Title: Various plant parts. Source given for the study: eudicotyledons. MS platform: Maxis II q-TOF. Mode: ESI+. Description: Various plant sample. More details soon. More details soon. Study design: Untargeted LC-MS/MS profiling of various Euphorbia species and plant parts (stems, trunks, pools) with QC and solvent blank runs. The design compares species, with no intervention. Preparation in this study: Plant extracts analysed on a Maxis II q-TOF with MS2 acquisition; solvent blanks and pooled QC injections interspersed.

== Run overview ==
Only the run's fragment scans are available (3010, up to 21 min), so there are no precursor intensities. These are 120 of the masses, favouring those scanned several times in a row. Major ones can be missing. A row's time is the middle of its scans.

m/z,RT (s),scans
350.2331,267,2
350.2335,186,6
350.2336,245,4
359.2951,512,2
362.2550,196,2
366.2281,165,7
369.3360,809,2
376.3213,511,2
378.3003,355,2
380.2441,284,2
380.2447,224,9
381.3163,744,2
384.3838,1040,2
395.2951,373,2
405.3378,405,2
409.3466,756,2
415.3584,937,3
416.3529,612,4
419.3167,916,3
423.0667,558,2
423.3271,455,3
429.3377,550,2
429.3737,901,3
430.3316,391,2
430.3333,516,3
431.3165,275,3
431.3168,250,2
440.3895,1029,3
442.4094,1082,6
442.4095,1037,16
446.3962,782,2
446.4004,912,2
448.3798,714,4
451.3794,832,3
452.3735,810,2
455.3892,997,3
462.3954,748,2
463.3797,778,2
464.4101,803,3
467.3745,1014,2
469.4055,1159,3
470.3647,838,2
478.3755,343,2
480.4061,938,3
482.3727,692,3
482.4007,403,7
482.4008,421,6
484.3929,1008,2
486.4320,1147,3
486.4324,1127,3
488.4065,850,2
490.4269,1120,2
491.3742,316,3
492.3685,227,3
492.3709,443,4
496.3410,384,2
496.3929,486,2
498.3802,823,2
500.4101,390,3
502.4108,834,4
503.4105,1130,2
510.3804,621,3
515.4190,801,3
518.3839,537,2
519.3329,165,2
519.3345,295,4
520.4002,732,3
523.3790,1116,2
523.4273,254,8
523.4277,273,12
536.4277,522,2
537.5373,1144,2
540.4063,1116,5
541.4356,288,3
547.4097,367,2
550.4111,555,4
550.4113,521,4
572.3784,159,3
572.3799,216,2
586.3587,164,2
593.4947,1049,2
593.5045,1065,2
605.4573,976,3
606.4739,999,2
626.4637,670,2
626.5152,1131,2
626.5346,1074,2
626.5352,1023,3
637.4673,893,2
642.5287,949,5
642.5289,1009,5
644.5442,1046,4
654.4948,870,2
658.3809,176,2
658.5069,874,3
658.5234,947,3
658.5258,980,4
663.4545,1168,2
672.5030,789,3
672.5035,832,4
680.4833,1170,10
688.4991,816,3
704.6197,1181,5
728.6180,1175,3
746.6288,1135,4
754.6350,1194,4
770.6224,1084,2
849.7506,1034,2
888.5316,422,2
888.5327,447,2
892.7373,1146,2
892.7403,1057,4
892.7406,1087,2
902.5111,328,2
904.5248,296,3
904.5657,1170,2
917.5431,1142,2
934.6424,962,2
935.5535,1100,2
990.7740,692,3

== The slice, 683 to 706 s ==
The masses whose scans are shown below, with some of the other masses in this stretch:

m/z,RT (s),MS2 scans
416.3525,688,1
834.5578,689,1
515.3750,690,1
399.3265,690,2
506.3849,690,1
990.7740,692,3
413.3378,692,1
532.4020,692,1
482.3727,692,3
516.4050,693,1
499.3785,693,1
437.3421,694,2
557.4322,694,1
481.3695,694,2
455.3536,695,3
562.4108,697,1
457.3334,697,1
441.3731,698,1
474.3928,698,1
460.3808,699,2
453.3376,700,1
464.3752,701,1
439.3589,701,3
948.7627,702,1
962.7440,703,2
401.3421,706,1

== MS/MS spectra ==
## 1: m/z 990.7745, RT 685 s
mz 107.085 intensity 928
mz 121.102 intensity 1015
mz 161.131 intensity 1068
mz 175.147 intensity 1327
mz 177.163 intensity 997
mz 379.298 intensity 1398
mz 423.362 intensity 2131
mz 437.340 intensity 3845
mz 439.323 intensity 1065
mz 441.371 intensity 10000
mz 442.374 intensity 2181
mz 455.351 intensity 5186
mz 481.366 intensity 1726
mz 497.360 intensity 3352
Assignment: Low-mass fragments fit 107.085 C8H11+.

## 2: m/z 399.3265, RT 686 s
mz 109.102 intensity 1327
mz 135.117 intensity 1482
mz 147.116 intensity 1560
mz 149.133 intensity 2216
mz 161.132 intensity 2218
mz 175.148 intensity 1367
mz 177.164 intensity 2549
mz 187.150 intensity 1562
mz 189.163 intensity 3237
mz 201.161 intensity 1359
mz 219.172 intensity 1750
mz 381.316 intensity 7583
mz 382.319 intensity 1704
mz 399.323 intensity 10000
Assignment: Precursor loses H2O to 381.316. Ranked ion formulas (unconfirmed): C27H43O2+ 0.93. Assuming C27H43O2+: fragment formulas: 381.316 C27H41O+, 189.163 C14H21+, 177.164 C13H21+.

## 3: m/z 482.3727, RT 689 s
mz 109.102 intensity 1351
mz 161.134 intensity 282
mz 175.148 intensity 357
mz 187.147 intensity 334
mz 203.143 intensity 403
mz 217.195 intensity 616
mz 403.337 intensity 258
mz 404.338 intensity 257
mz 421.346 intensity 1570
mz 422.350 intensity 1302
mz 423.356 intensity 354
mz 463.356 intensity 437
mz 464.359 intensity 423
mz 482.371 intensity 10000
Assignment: Ion formula probably C32H49O3+. What was isolated is the M+1 isotope of that ion. Estimated probability 0.89.

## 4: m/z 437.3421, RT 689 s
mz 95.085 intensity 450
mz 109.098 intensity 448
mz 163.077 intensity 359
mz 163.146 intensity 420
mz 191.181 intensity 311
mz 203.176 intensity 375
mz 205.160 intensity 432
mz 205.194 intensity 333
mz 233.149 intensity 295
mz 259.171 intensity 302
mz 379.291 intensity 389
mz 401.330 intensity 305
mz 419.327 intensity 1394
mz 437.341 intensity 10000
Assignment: Low-mass fragments fit 95.085 C7H11+.

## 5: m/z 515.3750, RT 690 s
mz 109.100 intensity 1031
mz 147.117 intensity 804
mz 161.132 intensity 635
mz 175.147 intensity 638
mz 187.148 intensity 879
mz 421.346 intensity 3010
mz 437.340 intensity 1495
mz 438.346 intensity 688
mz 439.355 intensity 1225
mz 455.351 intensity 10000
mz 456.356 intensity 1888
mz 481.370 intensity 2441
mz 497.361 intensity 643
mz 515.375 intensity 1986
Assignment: C32H51O5+; most likely C32H50O5 as [M+H]+. No structure assigned. Estimated probability 0.73.
Annotated peaks:
  187.148: C14H19+
  421.346: C30H45O+ loss of C2H6O4
  437.340: C30H45O2+ loss of C2H6O3
  439.355: C30H47O2+ loss of C2H4O3
  455.351: C30H47O3+ loss of C2H4O2
  497.361: C32H49O4+ loss of H2O
  515.375: precursor

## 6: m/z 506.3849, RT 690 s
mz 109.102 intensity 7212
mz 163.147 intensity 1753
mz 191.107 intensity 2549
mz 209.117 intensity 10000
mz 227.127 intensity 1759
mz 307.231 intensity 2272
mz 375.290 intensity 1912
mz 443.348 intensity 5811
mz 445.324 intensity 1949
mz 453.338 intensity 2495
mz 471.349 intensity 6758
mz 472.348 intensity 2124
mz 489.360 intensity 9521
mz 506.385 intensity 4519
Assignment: Ion formula probably C30H52NO5+.

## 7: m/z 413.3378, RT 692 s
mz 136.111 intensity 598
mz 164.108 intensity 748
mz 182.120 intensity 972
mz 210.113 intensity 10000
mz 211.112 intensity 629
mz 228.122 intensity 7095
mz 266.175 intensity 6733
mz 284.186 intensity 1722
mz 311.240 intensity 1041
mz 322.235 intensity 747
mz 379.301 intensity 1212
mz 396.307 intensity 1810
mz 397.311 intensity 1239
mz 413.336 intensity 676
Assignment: C23H45N2O4+; most likely C23H41NO4 as [M+NH4]+. No structure assigned. Estimated probability 0.79.
Annotated peaks:
  136.111: C9H14N+
  164.108: C10H14NO+
  210.113: C11H16NO3+
  211.112: C15H15O+
  228.122: C11H18NO4+
  284.186: C15H26NO4+
  413.336: precursor

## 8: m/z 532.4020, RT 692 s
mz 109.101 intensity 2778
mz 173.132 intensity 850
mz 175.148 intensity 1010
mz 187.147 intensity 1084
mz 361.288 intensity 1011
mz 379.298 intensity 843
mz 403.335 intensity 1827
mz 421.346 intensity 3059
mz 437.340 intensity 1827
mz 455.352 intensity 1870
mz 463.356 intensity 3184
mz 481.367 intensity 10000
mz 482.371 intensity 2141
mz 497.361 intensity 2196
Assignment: C32H54NO5+; most likely C32H50O5 as [M+NH4]+. No structure assigned.

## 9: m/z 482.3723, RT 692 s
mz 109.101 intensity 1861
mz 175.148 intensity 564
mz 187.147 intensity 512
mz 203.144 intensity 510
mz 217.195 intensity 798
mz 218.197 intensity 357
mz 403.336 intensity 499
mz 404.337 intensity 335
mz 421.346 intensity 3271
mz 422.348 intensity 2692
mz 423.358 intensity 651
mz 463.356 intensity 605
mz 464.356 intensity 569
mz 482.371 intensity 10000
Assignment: Ion formula C32H49O3+; adduct and structure open. What was isolated is the M+1 isotope of that ion. Estimated probability 0.92.

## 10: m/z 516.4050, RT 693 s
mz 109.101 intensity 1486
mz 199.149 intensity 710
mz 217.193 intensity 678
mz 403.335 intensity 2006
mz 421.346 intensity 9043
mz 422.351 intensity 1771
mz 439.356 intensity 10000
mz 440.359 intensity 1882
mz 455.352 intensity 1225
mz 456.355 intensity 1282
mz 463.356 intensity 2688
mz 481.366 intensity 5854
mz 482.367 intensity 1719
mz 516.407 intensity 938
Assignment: C32H54NO4+; most likely C32H50O4 as [M+NH4]+. No structure assigned. Estimated probability 0.98.
Annotated peaks:
  109.101: C8H13+
  199.149: C15H19+
  403.335: C30H43+
  421.346: C30H45O+
  439.356: C30H47O2+ loss of C2H7NO2
  455.352: C30H47O3+ loss of C2H7NO
  463.356: C32H47O2+ loss of 2 H2O + NH3
  481.366: C32H49O3+ loss of H2O + NH3
  516.407: precursor

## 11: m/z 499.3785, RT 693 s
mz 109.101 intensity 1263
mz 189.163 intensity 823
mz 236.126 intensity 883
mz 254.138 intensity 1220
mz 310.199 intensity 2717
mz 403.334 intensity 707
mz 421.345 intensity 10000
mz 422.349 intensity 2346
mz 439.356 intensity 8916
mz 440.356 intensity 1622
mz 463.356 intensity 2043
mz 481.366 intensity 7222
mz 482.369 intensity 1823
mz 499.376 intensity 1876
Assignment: Appears at about the same time as scan 10, and the two masses fit one molecule, C32H50O4, as [M+NH4]+ there and [M+H]+ here. So this ion is probably C32H51O4+.
Annotated peaks:
  109.101: C8H13+
  189.163: C14H21+
  403.334: C30H43+
  421.345: C30H45O+ loss of C2H6O3
  439.356: C30H47O2+ loss of C2H4O2
  463.356: C32H47O2+ loss of 2 H2O
  481.366: C32H49O3+ loss of H2O
  499.376: precursor

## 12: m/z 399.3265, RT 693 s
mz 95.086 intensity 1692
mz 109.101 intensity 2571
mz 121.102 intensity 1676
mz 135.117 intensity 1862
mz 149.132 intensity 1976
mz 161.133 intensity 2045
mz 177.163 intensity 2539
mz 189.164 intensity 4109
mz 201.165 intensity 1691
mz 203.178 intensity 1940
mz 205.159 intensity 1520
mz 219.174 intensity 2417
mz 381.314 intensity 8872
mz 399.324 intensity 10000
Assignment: C27H43O2+; most likely C27H42O2 as [M+H]+. No structure assigned. Estimated probability 0.84.
Annotated peaks:
  95.086: C7H11+
  109.101: C8H13+
  177.163: C13H21+
  189.164: C14H21+
  201.165: C15H21+
  203.178: C15H23+
  205.159: C14H21O+
  219.174: C15H23O+
  381.314: C27H41O+ loss of H2O
  399.324: precursor

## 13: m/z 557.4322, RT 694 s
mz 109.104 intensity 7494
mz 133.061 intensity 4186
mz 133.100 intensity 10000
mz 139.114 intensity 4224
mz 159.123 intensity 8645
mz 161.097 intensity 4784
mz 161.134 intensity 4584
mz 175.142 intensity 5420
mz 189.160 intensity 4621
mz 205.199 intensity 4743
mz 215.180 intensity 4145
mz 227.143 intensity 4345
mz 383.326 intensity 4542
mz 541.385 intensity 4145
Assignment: Ion formula probably C34H57N2O4+.

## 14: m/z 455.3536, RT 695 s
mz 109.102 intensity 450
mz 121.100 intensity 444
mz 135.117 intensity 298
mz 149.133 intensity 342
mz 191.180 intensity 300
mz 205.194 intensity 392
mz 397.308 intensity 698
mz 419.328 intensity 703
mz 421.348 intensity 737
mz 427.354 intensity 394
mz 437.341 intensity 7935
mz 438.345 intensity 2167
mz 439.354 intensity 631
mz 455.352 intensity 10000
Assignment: Ion formula C30H47O3+; adduct and structure open. Estimated probability 1.00.
Annotated peaks:
  109.102: C8H13+
  205.194: C15H25+
  397.308: C27H41O2+ loss of C3H6O
  437.341: C30H45O2+ loss of H2O
  455.352: precursor

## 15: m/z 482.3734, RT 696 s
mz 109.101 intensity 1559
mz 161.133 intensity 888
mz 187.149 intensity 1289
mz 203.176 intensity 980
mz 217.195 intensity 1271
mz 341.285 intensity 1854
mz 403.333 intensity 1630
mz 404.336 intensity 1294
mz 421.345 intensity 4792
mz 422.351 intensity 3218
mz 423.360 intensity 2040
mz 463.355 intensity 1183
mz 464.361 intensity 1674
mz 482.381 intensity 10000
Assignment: Ion formula probably C32H49O3+. What was isolated is the M+1 isotope of that ion. Estimated probability 0.73.

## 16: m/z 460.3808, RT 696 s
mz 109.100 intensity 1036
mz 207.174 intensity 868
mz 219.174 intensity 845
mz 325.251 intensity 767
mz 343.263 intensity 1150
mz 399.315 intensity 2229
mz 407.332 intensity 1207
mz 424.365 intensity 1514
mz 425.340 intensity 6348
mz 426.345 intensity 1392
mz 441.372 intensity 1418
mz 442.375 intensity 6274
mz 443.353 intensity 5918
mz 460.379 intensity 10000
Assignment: Ion formula probably C29H50NO3+. Another ion of the same compound would help confirm this. Estimated probability 0.65.
Annotated peaks:
  109.100: C8H13+
  207.174: C14H23O+
  219.174: C15H23O+
  343.263: C23H35O2+
  399.315: C26H41NO2+•
  407.332: C29H43O+ loss of 2 H2O + NH3
  425.340: C29H45O2+ loss of H2O + NH3
  443.353: C29H47O3+ loss of NH3
  460.379: precursor

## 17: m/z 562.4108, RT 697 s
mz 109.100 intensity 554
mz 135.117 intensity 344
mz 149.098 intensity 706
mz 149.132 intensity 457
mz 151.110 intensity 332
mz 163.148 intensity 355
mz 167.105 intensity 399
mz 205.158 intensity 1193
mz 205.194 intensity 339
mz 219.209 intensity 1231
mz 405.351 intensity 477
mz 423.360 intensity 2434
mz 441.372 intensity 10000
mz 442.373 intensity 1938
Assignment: Ion formula C33H56NO6+; adduct and structure open. Estimated probability 0.92.
Annotated peaks:
  205.158: C14H21O+
  405.351: C30H45+
  423.360: C30H47O+
  441.372: C30H49O2+

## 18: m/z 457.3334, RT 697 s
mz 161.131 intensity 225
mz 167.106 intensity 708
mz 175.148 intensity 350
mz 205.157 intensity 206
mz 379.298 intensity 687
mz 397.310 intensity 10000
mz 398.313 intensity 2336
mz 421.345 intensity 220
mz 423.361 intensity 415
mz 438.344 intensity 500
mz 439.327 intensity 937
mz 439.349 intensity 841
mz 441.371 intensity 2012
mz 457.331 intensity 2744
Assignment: Ranked ion formulas (unconfirmed): C29H45O4+ 0.14.

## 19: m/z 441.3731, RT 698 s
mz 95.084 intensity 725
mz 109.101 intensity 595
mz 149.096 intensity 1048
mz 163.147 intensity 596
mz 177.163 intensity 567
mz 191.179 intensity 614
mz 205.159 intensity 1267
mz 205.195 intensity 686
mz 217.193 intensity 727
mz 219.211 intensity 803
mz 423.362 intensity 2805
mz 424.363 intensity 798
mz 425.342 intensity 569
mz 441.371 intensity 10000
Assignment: Ion formula C30H49O2+; adduct and structure open. Estimated probability 1.00. Likely class: Prenol lipids.
Annotated peaks:
  109.101: C8H13+
  149.096: C10H13O+
  177.163: C13H21+
  191.179: C14H23+
  205.159: C14H21O+
  205.195: C15H25+
  219.211: C16H27+
  423.362: C30H47O+ loss of H2O
  425.342: C29H45O2+ loss of CH4
  441.371: precursor

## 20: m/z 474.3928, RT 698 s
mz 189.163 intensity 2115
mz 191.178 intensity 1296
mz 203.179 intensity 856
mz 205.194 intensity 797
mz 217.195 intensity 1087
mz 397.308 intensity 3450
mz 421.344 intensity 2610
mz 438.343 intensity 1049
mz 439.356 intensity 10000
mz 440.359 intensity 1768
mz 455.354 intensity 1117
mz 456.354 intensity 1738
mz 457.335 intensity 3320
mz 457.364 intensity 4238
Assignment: C30H52NO3+; most likely C30H48O3 as [M+NH4]+. No structure assigned. Estimated probability 0.94.
Annotated peaks:
  189.163: C14H21+
  203.179: C15H23+
  217.195: C16H25+
  397.308: C27H41O2+
  421.344: C30H45O+ loss of 2 H2O + NH3
  439.356: C30H47O2+ loss of H2O + NH3

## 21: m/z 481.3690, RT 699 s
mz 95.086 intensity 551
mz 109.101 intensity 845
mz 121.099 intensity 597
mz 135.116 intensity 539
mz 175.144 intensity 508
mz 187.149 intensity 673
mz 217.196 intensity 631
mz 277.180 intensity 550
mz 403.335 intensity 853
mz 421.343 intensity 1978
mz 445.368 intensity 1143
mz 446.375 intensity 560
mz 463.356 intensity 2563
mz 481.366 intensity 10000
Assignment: Ion formula C32H49O3+; adduct and structure open.

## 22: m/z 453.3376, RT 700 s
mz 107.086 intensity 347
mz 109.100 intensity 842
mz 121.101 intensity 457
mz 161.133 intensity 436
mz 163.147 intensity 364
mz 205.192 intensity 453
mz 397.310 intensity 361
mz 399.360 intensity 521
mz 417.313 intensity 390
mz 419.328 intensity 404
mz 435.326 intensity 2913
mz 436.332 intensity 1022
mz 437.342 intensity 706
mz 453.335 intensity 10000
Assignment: Ion formula C30H45O3+; adduct and structure open. Estimated probability 0.97.
Annotated peaks:
  107.086: C8H11+
  397.310: C27H41O2+ loss of C3H4O
  417.313: C30H41O+ loss of 2 H2O
  435.326: C30H43O2+ loss of H2O
  436.332: C30H44O2+•
  453.335: precursor

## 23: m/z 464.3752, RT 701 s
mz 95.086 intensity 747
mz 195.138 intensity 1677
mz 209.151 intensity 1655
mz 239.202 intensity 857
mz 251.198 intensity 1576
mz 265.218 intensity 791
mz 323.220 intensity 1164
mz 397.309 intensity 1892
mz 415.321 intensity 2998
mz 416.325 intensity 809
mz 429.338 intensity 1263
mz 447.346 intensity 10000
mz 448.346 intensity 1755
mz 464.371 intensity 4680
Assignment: Ion formula probably C28H50NO4+. Estimated probability 0.87.
Annotated peaks:
  95.086: C7H11+
  195.138: C12H19O2+
  323.220: C19H31O4+
  397.309: C27H41O2+
  415.321: C27H43O3+
  429.338: C28H45O3+ loss of H2O + NH3
  447.346: C28H47O4+ loss of NH3
  464.371: precursor

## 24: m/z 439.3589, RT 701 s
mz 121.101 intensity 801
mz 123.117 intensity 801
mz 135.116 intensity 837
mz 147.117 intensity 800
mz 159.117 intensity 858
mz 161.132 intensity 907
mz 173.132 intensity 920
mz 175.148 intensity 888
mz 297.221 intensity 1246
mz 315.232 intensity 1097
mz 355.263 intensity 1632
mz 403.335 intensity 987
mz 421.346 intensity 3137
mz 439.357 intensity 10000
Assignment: Ion formula probably C30H47O2+. Estimated probability 0.72.
Annotated peaks:
  159.117: C12H15+
  173.132: C13H17+
  297.221: C21H29O+
  315.232: C21H31O2+
  355.263: C24H35O2+ loss of C6H12
  403.335: C30H43+ loss of 2 H2O
  421.346: C30H45O+ loss of H2O
  439.357: precursor

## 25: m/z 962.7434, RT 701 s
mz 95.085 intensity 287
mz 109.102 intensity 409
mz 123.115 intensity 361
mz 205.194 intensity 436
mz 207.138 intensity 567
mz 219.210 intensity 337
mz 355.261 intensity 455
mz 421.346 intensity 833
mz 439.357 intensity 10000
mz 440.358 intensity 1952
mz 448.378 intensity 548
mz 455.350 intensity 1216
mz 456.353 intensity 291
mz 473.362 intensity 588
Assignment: Ion formula probably C60H100NO8+. Another ion of the same compound would help confirm this. Estimated probability 0.66.
Annotated peaks:
  109.102: C8H13+
  205.194: C15H25+
  207.138: C13H19O2+
  421.346: C30H45O+
  439.357: C30H47O2+
  448.378: C28H50NO3+
  455.350: C30H47O3+
  473.362: C30H49O4+

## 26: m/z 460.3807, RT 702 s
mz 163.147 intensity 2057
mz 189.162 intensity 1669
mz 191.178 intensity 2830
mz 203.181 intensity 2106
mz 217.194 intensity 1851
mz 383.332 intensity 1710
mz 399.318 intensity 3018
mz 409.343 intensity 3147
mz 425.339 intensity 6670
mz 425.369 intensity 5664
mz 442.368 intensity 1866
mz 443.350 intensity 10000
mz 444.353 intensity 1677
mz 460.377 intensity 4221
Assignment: Ion formula probably C29H50NO3+.

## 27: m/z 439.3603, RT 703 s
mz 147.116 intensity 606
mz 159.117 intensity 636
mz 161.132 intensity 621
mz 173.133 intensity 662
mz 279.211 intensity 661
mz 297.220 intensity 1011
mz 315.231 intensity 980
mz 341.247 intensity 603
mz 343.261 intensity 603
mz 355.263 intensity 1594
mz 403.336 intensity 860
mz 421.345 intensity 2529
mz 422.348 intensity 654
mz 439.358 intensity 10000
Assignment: Ion formula probably C30H47O2+. Estimated probability 0.72.
Annotated peaks:
  159.117: C12H15+
  173.133: C13H17+
  279.211: C21H27+
  297.220: C21H29O+
  315.231: C21H31O2+
  341.247: C23H33O2+ loss of C7H14
  355.263: C24H35O2+ loss of C6H12
  403.336: C30H43+ loss of 2 H2O
  421.345: C30H45O+ loss of H2O
  439.358: precursor

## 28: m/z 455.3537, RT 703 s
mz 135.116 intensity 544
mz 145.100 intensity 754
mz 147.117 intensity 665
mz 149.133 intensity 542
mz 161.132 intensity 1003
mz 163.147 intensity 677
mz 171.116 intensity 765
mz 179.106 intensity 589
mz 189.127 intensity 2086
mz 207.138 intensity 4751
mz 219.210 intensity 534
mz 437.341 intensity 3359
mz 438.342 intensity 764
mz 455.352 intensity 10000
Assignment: Ion formula C30H47O3+; adduct and structure open. Estimated probability 1.00.
Annotated peaks:
  145.100: C11H13+
  171.116: C13H15+
  179.106: C11H15O2+
  189.127: C13H17O+
  207.138: C13H19O2+
  219.210: C16H27+
  437.341: C30H45O2+ loss of H2O
  455.352: precursor

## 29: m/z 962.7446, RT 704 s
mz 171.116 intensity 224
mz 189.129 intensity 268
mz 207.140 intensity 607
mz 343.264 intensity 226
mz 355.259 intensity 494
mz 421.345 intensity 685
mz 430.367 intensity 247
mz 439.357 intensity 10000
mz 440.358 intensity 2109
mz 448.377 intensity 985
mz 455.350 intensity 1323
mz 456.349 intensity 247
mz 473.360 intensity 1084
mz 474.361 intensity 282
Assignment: Ion formula probably C60H100NO8+. Another ion of the same compound would help confirm this. Estimated probability 0.62.
Annotated peaks:
  421.345: C30H45O+
  439.357: C30H47O2+
  448.377: C28H50NO3+
  455.350: C30H47O3+
  473.360: C30H49O4+

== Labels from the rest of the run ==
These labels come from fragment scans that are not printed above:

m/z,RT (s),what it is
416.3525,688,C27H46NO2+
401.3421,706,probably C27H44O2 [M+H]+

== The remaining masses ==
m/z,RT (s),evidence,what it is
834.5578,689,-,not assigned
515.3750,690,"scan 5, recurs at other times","probably C32H50O5 [M+H]+ (perhaps background, or a peak's tail)"
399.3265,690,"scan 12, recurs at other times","probably C27H42O2 [M+H]+ (perhaps background, or a peak's tail)"
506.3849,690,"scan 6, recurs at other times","tentatively C30H52NO5+ (perhaps background, or a peak's tail)"
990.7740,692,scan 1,not assigned
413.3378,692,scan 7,probably C23H41NO4 [M+NH4]+
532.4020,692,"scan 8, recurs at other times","probably C32H50O5 [M+NH4]+ (perhaps background, or a peak's tail)"
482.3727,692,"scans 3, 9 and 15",perhaps an isotope peak of C32H49O3+
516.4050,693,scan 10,probably C32H50O4 [M+NH4]+
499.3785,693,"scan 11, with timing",probably [M+H]+ of the molecule that gives 516.4050 (C32H50O4)
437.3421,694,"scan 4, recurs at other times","not assigned (perhaps background, or a peak's tail)"
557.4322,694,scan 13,tentatively C34H57N2O4+
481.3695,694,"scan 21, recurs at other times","probably C32H49O3+ (perhaps background, or a peak's tail)"
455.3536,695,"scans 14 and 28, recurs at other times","C30H47O3+ (perhaps background, or a peak's tail)"
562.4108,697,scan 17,C33H56NO6+
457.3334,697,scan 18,not assigned
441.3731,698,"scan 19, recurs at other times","C30H49O2+ (perhaps background, or a peak's tail)"
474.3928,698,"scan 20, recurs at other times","probably C30H48O3 [M+NH4]+ (perhaps background, or a peak's tail)"
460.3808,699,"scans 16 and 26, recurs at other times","tentatively C29H50NO3+ (perhaps background, or a peak's tail)"
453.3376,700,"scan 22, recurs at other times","C30H45O3+ (perhaps background, or a peak's tail)"
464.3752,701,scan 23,tentatively C28H50NO4+
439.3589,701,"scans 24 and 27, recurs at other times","tentatively C30H47O2+ (perhaps background, or a peak's tail)"
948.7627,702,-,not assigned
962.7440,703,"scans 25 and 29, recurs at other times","tentatively C60H100NO8+ (perhaps background, or a peak's tail)"

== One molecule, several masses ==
- At 693 s, 2 masses probably come from one molecule, C32H50O4: 516.4050 [M+NH4]+ and 499.3785 [M+H]+.